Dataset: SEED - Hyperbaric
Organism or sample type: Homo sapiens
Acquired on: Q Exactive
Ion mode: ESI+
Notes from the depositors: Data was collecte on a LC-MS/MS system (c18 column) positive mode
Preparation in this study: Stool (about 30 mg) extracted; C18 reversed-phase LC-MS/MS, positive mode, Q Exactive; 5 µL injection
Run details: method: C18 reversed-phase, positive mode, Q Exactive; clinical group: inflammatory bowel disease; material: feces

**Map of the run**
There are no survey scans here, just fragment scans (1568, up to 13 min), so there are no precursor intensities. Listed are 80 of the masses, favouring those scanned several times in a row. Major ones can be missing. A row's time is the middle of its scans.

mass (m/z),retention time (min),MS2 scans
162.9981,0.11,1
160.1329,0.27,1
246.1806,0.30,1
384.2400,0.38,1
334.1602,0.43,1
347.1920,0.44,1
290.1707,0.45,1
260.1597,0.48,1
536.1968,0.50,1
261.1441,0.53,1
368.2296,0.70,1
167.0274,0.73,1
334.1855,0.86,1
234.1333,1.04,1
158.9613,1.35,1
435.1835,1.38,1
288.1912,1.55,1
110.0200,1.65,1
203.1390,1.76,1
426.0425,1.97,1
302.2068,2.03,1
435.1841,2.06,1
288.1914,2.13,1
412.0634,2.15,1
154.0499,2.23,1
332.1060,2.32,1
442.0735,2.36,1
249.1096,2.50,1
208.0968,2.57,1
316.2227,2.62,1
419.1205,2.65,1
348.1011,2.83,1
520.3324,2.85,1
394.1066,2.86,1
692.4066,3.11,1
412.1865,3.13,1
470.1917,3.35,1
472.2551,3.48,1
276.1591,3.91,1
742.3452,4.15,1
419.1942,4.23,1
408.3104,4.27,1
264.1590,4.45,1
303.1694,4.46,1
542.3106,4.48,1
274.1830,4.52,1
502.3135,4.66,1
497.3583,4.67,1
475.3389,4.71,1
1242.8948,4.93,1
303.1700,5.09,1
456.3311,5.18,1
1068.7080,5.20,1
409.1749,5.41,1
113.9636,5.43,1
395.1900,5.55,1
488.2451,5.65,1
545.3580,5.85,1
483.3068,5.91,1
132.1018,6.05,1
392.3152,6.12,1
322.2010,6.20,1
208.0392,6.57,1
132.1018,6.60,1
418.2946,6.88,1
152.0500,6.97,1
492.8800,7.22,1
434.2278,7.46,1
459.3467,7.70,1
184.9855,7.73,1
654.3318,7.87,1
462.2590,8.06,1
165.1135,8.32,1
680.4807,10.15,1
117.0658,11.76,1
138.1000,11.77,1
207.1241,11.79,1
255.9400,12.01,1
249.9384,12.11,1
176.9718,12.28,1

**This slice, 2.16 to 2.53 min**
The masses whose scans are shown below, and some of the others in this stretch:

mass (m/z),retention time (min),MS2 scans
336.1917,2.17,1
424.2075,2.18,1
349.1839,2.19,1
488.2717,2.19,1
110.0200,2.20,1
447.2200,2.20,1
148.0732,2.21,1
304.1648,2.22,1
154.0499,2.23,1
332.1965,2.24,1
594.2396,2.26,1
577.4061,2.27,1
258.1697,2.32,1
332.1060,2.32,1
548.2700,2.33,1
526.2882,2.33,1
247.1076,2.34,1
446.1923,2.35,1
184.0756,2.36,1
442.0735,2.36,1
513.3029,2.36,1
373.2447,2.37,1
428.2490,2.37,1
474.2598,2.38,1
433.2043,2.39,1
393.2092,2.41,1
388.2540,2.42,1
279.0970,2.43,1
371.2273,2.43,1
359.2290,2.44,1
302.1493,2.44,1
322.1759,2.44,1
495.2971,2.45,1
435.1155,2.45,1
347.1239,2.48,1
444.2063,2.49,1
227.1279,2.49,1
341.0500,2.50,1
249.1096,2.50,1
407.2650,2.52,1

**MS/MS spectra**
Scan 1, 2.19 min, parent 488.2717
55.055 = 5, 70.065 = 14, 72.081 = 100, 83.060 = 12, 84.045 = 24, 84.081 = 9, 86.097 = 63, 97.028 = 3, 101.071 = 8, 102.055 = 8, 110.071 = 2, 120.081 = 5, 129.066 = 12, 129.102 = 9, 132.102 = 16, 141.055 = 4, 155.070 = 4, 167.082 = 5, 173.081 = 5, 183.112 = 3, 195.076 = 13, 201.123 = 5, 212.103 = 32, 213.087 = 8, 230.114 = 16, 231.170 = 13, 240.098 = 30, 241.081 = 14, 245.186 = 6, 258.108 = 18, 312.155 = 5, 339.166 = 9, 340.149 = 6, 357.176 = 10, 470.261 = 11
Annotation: C21H38N5O8+; most likely C21H37N5O8 as [M+H]+. No structure assigned. Estimated probability 0.99.
Peak formulas, by exact mass: 55.055: C4H7+; 70.065: C4H8N+; 72.081: C4H10N+; 83.060: C4H7N2+; 84.045: C4H6NO+; 84.081: C5H10N+; 86.097: C5H12N+; 101.071: C4H9N2O+; 102.055: C4H8NO2+; 120.081: C8H10N+; 129.066: C5H9N2O2+; 129.102: C6H13N2O+; 132.102: C6H14NO2+; 141.055: C7H9O3+; 167.082: C8H11N2O2+; 173.081: C8H13O4+; 195.076: C9H11N2O3+; 201.123: C9H17N2O3+; 212.103: C9H14N3O3+; 213.087: C9H13N2O4+; 230.114: C9H16N3O4+; 231.170: C11H23N2O3+; 240.098: C10H14N3O4+; 241.081: C10H13N2O5+; 245.186: C12H25N2O3+; 258.108: C10H16N3O5+; 312.155: C14H22N3O5+; 339.166: C15H23N4O5+; 357.176: C15H25N4O6+; 470.261: C21H36N5O7+ (loss of H2O)

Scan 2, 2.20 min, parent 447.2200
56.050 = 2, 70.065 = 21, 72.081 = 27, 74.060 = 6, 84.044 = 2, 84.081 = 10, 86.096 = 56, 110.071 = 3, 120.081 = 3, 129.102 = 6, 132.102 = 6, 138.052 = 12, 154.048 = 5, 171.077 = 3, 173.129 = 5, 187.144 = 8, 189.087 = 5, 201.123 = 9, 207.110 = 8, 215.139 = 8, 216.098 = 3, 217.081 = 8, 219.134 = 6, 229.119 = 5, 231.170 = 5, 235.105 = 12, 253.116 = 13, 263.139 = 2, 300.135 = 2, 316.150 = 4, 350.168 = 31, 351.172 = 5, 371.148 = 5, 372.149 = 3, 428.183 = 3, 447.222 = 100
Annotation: C20H32N4NaO6+; most likely C20H32N4O6 as [M+Na]+. No structure assigned. Estimated probability 0.91.
Peak formulas, by exact mass: 70.065: C4H8N+; 72.081: C4H10N+; 74.060: C3H8NO+; 84.081: C5H10N+; 86.096: C5H12N+; 110.071: C5H8N3+; 120.081: C8H10N+; 129.102: C6H13N2O+; 132.102: C6H14NO2+; 138.052: C5H9NNaO2+; 154.048: C5H9NNaO3+; 171.077: C7H11N2O3+; 173.129: C8H17N2O2+; 187.144: C9H19N2O2+; 189.087: C7H13N2O4+; 201.123: C9H17N2O3+; 207.110: C9H16N2NaO2+; 215.139: C10H19N2O3+; 216.098: C8H14N3O4+; 217.081: C8H13N2O5+; 219.134: C9H19N2O4+; 229.119: C10H17N2O4+; 231.170: C11H23N2O3+; 235.105: C10H16N2NaO3+; 253.116: C10H18N2NaO4+; 316.150: C13H22N3O6+; 350.168: C15H25N3NaO5+ (loss of C5H7NO); 447.222: C20H32N4NaO6+ precursor
Chance of each structure for C20H32N4O6 [M+Na]+: CC(=O)NC(C)C(=O)NC(C(=O)N1CCCC1C(=O)N1CCCC1C(=O)O)C(C)C (in silico) (11%); other (89%)

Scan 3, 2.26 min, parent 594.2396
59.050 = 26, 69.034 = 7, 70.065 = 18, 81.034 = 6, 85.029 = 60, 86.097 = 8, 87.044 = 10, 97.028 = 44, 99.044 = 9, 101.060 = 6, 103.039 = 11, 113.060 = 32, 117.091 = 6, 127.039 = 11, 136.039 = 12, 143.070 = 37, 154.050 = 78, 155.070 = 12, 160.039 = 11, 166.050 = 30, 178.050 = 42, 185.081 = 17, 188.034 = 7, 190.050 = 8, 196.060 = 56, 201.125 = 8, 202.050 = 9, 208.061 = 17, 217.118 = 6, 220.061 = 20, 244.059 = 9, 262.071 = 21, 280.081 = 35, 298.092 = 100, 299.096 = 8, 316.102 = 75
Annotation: C25H40NO15+; most likely C25H39NO15 as [M+H]+. No structure assigned. Estimated probability 0.81. Class: Benzene and substituted derivatives.
Peak formulas, by exact mass: 59.050: C3H7O+; 69.034: C4H5O+; 70.065: C4H8N+; 81.034: C5H5O+; 85.029: C4H5O2+; 86.097: C5H12N+; 87.044: C4H7O2+; 97.028: C5H5O2+; 99.044: C5H7O2+; 101.060: C5H9O2+; 103.039: C4H7O3+; 113.060: C6H9O2+; 117.091: C6H13O2+; 127.039: C6H7O3+; 136.039: C7H6NO2+; 143.070: C7H11O3+; 154.050: C7H8NO3+; 155.070: C8H11O3+; 160.039: C9H6NO2+; 166.050: C8H8NO3+; 178.050: C9H8NO3+; 185.081: C9H13O4+; 188.034: C10H6NO3+; 190.050: C10H8NO3+; 196.060: C9H10NO4+; 202.050: C11H8NO3+; 208.061: C10H10NO4+; 220.061: C11H10NO4+; 262.071: C13H12NO5+; 280.081: C13H14NO6+; 298.092: C13H16NO7+; 316.102: C13H18NO8+

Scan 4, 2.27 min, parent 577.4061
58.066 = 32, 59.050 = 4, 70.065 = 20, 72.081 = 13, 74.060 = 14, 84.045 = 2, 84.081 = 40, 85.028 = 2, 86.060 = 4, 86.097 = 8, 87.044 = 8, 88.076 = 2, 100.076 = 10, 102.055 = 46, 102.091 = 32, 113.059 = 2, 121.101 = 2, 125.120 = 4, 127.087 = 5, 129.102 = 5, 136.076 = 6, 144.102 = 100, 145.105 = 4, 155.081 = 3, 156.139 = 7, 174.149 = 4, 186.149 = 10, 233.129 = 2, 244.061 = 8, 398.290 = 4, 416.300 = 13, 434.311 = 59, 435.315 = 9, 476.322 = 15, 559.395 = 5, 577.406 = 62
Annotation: C29H57N2O9+; most likely C29H56N2O9 as [M+H]+. No structure assigned. Estimated probability 0.96. Class: Organooxygen compounds.
Peak formulas, by exact mass: 58.066: C3H8N+; 59.050: C3H7O+; 70.065: C4H8N+; 72.081: C4H10N+; 74.060: C3H8NO+; 84.081: C5H10N+; 86.060: C4H8NO+; 86.097: C5H12N+; 87.044: C4H7O2+; 100.076: C5H10NO+; 102.055: C4H8NO2+; 102.091: C5H12NO+; 127.087: C6H11N2O+; 129.102: C6H13N2O+; 136.076: C8H10NO+; 144.102: C7H14NO2+; 156.139: C9H18NO+; 186.149: C10H20NO2+; 244.061: C13H10NO4+; 398.290: C22H40NO5+; 416.300: C22H42NO6+; 434.311: C22H44NO7+; 476.322: C24H46NO8+; 559.395: C29H55N2O8+ (loss of H2O); 577.406: C29H57N2O9+ precursor
Chance of each structure for C29H56N2O9 [M+H]+: CCC1OC(=O)C(C)C(O)C(C)C(OC2OC(C)CC(NC)C2O)C(C)(O)CC(C)CN(C)C(C)C(O)C1(C)O (8%); CCC1OC(=O)C(C)C(OC2CC(NC)C(O)C(C)O2)C(C)C(O)C(C)(O)CC(C)CN(C)C(C)C(O)C1(C)O (5%); other (87%)

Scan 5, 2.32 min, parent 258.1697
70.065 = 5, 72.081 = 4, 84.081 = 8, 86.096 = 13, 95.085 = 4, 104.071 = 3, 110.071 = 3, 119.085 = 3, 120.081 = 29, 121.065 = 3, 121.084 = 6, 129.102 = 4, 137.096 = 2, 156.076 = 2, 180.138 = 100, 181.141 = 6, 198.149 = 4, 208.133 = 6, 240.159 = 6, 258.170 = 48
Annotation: C13H24NO4+; most likely C13H23NO4 as [M+H]+. No structure assigned. Estimated probability 0.94. Class: Carboxylic acids and derivatives.
Peak formulas, by exact mass: 70.065: C4H8N+; 84.081: C5H10N+; 86.096: C5H12N+; 95.085: C7H11+; 120.081: C8H10N+; 180.138: C11H18NO+ (loss of C2H6O3); 208.133: C12H18NO2+; 240.159: C13H22NO3+ (loss of H2O); 258.170: C13H24NO4+ precursor
Chance of each structure for C13H23NO4 [M+H]+: COC(=O)C(C)NCC1(CC(=O)O)CCCCC1 (in silico) (19%); other (81%)

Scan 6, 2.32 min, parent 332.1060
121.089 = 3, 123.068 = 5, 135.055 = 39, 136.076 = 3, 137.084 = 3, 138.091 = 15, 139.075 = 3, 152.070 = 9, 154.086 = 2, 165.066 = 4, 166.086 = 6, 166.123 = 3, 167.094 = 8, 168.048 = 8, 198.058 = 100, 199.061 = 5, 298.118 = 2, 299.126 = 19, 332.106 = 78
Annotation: C16H18N3O3S+; most likely C16H17N3O3S as [M+H]+. No structure assigned. Estimated probability 0.99. Class: Benzimidazoles.
Peak formulas, by exact mass: 135.055: C7H7N2O+; 138.091: C8H12NO+; 152.070: C8H10NO2+; 165.066: C8H9N2O2+; 166.086: C9H12NO2+; 168.048: C8H10NOS+; 198.058: C9H12NO2S+; 299.126: C16H17N3O3+•; 332.106: C16H18N3O3S+ precursor
Chance of each structure for C16H17N3O3S [M+H]+: COc1c(CO)cnc(CSc2nc3ccc(O)cc3[nH]2)c1C (in silico) (15%); COc1c(C)cnc(CSc2nc3ccc(O)cc3[nH]2)c1OC (8%); other (77%)

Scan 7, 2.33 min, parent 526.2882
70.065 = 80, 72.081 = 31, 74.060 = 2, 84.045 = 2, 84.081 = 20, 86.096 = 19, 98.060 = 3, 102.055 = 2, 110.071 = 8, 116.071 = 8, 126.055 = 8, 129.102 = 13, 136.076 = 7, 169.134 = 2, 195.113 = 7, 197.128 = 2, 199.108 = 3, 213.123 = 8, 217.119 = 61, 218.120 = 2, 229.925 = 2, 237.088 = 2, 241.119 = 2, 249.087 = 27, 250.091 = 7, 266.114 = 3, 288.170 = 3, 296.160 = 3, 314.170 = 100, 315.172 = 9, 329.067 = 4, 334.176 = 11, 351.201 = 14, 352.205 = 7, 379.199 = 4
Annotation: Ion formula probably C24H40N5O8+. Estimated probability 0.66.
Peak formulas, by exact mass: 70.065: C4H8N+; 72.081: C4H10N+; 84.081: C5H10N+; 86.096: C5H12N+; 110.071: C5H8N3+; 116.071: C5H10NO2+; 126.055: C6H8NO2+; 129.102: C6H13N2O+; 136.076: C8H10NO+; 195.113: C10H15N2O2+; 213.123: C10H17N2O3+; 217.119: C9H17N2O4+; 249.087: C12H13N2O4+; 314.170: C14H24N3O5+; 334.176: C17H24N3O4+; 351.201: C16H31O8+

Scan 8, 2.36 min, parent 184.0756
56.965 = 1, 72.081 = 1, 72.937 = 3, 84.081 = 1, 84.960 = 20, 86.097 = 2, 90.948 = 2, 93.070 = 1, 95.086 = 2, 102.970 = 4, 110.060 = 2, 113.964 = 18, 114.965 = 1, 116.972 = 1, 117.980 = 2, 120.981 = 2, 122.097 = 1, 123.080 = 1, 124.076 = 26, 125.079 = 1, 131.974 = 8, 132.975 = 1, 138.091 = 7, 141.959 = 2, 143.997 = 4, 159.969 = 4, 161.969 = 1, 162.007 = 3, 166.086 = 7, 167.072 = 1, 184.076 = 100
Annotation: Ion formula probably C12H10NO+.

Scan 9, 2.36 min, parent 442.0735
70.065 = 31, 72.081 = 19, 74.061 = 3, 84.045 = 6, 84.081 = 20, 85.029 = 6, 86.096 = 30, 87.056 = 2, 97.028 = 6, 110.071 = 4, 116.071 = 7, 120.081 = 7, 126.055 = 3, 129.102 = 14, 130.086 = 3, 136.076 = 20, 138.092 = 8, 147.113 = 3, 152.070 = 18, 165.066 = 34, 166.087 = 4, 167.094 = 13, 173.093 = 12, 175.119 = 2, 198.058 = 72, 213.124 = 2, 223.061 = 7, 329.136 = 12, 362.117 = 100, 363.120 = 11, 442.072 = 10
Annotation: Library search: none. Formula candidates: C17H20N3O7S2+ 0.74. If right, neutral C17H19N3O7S2, [M+H]+. Under C17H20N3O7S2+: assigned ions: 362.117 C17H20N3O4S+, 198.058 C9H12NO2S+, 173.093 C7H13N2O3+, 165.066 C8H9N2O2+, 152.070 C8H10NO2+, 138.092 C8H12NO+, 136.076 C8H10NO+, 129.102 C6H13N2O+, 120.081 C8H10N+, 116.071 C5H10NO2+, 97.028 C5H5O2+, 86.096 C5H12N+, 85.029 C4H5O2+, 84.081 C5H10N+, 84.045 C4H6NO+, 72.081 C4H10N+, 70.065 C4H8N+. Neutral losses: SO3 to 362.117.

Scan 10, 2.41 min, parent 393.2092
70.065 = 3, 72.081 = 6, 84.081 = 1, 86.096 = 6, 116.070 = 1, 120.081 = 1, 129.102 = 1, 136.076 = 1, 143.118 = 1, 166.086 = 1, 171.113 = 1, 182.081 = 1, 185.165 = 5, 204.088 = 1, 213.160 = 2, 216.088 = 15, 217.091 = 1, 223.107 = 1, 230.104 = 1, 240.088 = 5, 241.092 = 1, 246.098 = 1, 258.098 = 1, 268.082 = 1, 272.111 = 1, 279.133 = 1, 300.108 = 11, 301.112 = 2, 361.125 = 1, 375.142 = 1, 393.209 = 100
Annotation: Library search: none. No formula scored well. Low-mass fragments fit 166.086 C9H12NO2+, 143.118 C7H15N2O+, 136.076 C8H10NO+, 120.081 C8H10N+, 116.070 C5H10NO2+, 86.096 C5H12N+, 84.081 C5H10N+, 72.081 C4H10N+, 70.065 C4H8N+.

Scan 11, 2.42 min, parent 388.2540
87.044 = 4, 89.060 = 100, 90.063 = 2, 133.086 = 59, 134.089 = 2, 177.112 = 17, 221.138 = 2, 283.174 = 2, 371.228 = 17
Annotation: [M+NH4]+ of C16H34O9; best candidate, uncertain: Octaethylene glycol, OCCOCCOCCOCCOCCOCCOCCOCCO. Estimated probability 0.52. Class: Organooxygen compounds.
Peak formulas, by exact mass: 87.044: C4H7O2+; 89.060: C4H9O2+; 133.086: C6H13O3+; 177.112: C8H17O4+; 371.228: C16H35O9+ (loss of NH3)
Chance of each structure for C16H34O9 [M+NH4]+: Octaethylene glycol, OCCOCCOCCOCCOCCOCCOCCOCCO (52%); other (48%)

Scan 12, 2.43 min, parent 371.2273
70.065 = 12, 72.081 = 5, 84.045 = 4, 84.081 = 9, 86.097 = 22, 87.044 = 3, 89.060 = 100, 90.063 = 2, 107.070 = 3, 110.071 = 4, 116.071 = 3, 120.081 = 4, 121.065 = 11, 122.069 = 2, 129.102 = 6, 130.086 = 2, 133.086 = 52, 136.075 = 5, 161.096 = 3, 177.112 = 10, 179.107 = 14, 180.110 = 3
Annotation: Appears at about the same time as scan 11, and the two masses fit one molecule, C16H34O9, as [M+NH4]+ there and [M+H]+ here. Without that clue: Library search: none. No formula scored well. Low-mass fragments fit 133.086 C6H13O3+, 129.102 C6H13N2O+, 121.065 C8H9O+, 89.060 C4H9O2+, 86.097 C5H12N+, 84.081 C5H10N+, 72.081 C4H10N+, 70.065 C4H8N+.

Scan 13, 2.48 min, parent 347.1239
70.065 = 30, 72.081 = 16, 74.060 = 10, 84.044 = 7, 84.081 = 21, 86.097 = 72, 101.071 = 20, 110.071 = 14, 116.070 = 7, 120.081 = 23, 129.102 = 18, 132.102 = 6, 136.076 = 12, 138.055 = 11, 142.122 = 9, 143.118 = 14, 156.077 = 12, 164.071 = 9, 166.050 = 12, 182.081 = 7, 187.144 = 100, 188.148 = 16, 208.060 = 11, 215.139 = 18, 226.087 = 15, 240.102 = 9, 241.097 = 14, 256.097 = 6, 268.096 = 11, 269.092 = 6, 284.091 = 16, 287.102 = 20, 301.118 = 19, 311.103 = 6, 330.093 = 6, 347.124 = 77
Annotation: Ion formula probably C17H19N2O6+. Estimated probability 0.78.
Peak formulas, by exact mass: 70.065: C4H8N+; 72.081: C4H10N+; 74.060: C3H8NO+; 84.044: C4H6NO+; 84.081: C5H10N+; 86.097: C5H12N+; 101.071: C4H9N2O+; 116.070: C5H10NO2+; 120.081: C8H10N+; 129.102: C6H13N2O+; 136.076: C8H10NO+; 138.055: C7H8NO2+; 164.071: C9H10NO2+; 166.050: C8H8NO3+; 182.081: C9H12NO3+; 208.060: C10H10NO4+; 226.087: C14H12NO2+; 240.102: C15H14NO2+; 241.097: C14H13N2O2+; 256.097: C15H14NO3+ (loss of C2H5NO3); 268.096: C16H14NO3+ (loss of CH5NO3); 269.092: C15H13N2O3+ (loss of C2H6O3); 284.091: C16H14NO4+ (loss of CH5NO2); 287.102: C15H15N2O4+ (loss of C2H4O2); 301.118: C16H17N2O4+ (loss of CH2O2); 311.103: C17H15N2O4+ (loss of 2 H2O); 347.124: C17H19N2O6+ precursor

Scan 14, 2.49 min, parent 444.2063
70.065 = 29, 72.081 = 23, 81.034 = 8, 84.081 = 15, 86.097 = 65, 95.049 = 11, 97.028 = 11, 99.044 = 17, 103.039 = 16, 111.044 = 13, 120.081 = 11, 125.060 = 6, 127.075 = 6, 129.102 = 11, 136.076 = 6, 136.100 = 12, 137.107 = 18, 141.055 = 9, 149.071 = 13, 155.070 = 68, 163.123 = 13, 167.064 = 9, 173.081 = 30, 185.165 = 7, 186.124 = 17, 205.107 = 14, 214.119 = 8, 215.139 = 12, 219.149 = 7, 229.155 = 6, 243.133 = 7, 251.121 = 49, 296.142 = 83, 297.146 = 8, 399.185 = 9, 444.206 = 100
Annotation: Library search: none. No formula scored well. Neutral losses: CH3NO to 399.185. Low-mass fragments fit 163.123 C10H15N2+, 155.070 C8H11O3+, 141.055 C7H9O3+, 137.107 C8H13N2+, 136.076 C8H10NO+, 129.102 C6H13N2O+, 127.075 C7H11O2+, 125.060 C7H9O2+, 120.081 C8H10N+, 111.044 C6H7O2+, 103.039 C4H7O3+, 99.044 C5H7O2+, 97.028 C5H5O2+, 95.049 C6H7O+, 86.097 C5H12N+, 84.081 C5H10N+, 81.034 C5H5O+, 72.081 C4H10N+, 70.065 C4H8N+.

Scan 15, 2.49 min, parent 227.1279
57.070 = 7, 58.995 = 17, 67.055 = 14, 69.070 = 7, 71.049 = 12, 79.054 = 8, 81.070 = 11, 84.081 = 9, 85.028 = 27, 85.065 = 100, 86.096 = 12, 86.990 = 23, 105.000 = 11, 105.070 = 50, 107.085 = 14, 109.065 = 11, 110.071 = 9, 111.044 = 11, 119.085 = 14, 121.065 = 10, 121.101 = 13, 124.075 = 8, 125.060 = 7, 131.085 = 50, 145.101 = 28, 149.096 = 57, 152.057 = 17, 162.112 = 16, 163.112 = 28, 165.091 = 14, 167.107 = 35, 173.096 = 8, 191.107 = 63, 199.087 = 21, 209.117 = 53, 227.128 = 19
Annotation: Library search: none. No formula scored well. Neutral losses: H2O to 209.117, 2 H2O to 191.107, C2H4O2 to 167.107, CH2O2 + H2O to 163.112. Low-mass fragments fit 163.112 C11H15O+, 149.096 C10H13O+, 125.060 C7H9O2+, 121.101 C9H13+, 121.065 C8H9O+, 119.085 C9H11+, 111.044 C6H7O2+, 110.071 C5H8N3+, 109.065 C7H9O+, 107.085 C8H11+, 105.070 C8H9+, 86.096 C5H12N+, 85.065 C5H9O+, 85.028 C4H5O2+, 84.081 C5H10N+, 81.070 C6H9+, 79.054 C6H7+, 71.049 C4H7O+, 69.070 C5H9+, 67.055 C5H7+, 57.070 C4H9+.

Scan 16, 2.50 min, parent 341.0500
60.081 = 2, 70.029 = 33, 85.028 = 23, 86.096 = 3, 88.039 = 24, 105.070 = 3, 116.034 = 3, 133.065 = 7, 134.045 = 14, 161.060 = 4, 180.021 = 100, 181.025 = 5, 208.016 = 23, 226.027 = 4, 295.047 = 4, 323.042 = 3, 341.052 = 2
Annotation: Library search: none. No formula scored well. Low-mass fragments fit 88.039 C3H6NO2+, 85.028 C4H5O2+, 70.029 C3H4NO+.

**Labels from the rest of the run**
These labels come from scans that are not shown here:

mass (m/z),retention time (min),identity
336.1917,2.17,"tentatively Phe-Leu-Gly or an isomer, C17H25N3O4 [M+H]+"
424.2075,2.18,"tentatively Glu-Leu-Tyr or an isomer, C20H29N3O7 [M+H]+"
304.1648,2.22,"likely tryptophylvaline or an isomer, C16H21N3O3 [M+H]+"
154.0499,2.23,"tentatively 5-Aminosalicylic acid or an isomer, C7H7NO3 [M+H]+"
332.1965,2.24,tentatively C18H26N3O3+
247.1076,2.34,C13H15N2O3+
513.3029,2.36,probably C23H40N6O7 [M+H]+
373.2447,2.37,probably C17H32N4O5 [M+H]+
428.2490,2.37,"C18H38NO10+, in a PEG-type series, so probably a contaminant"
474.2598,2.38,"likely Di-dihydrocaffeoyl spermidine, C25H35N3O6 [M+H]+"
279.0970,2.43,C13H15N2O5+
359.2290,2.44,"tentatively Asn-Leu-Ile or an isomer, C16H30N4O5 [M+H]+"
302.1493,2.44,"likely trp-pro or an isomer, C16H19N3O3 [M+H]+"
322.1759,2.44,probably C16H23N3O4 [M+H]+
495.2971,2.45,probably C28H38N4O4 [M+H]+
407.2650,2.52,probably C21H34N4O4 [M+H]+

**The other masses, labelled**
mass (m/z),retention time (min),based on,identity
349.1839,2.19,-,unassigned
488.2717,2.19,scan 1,probably C21H37N5O8 [M+H]+
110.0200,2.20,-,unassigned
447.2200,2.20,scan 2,probably C20H32N4O6 [M+Na]+
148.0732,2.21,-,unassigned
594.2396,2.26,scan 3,probably C25H39NO15 [M+H]+
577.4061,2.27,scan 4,probably C29H56N2O9 [M+H]+
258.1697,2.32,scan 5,probably C13H23NO4 [M+H]+
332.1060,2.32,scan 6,probably C16H17N3O3S [M+H]+
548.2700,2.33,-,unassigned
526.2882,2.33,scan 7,tentatively C24H40N5O8+
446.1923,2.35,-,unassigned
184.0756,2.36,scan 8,tentatively C12H10NO+
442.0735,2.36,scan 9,unassigned
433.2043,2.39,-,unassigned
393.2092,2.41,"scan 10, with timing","probably [M+Na]+ of the molecule that gives 388.2540 (tentatively Octaethylene glycol), usually a lab contaminant"
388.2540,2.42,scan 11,"tentatively Octaethylene glycol, C16H34O9 [M+NH4]+, usually a lab contaminant"
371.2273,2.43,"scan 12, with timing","probably [M+H]+ of the molecule that gives 388.2540 (tentatively Octaethylene glycol), usually a lab contaminant"
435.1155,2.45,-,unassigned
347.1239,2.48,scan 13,tentatively C17H19N2O6+
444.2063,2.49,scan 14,unassigned
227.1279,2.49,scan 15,unassigned
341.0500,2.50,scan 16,unassigned
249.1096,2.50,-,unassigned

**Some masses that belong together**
- At 2.42 min, 3 masses probably come from one molecule, tentatively Octaethylene glycol (C16H34O9), usually a lab contaminant: 388.2540 [M+NH4]+, 371.2273 [M+H]+ and 393.2092 [M+Na]+.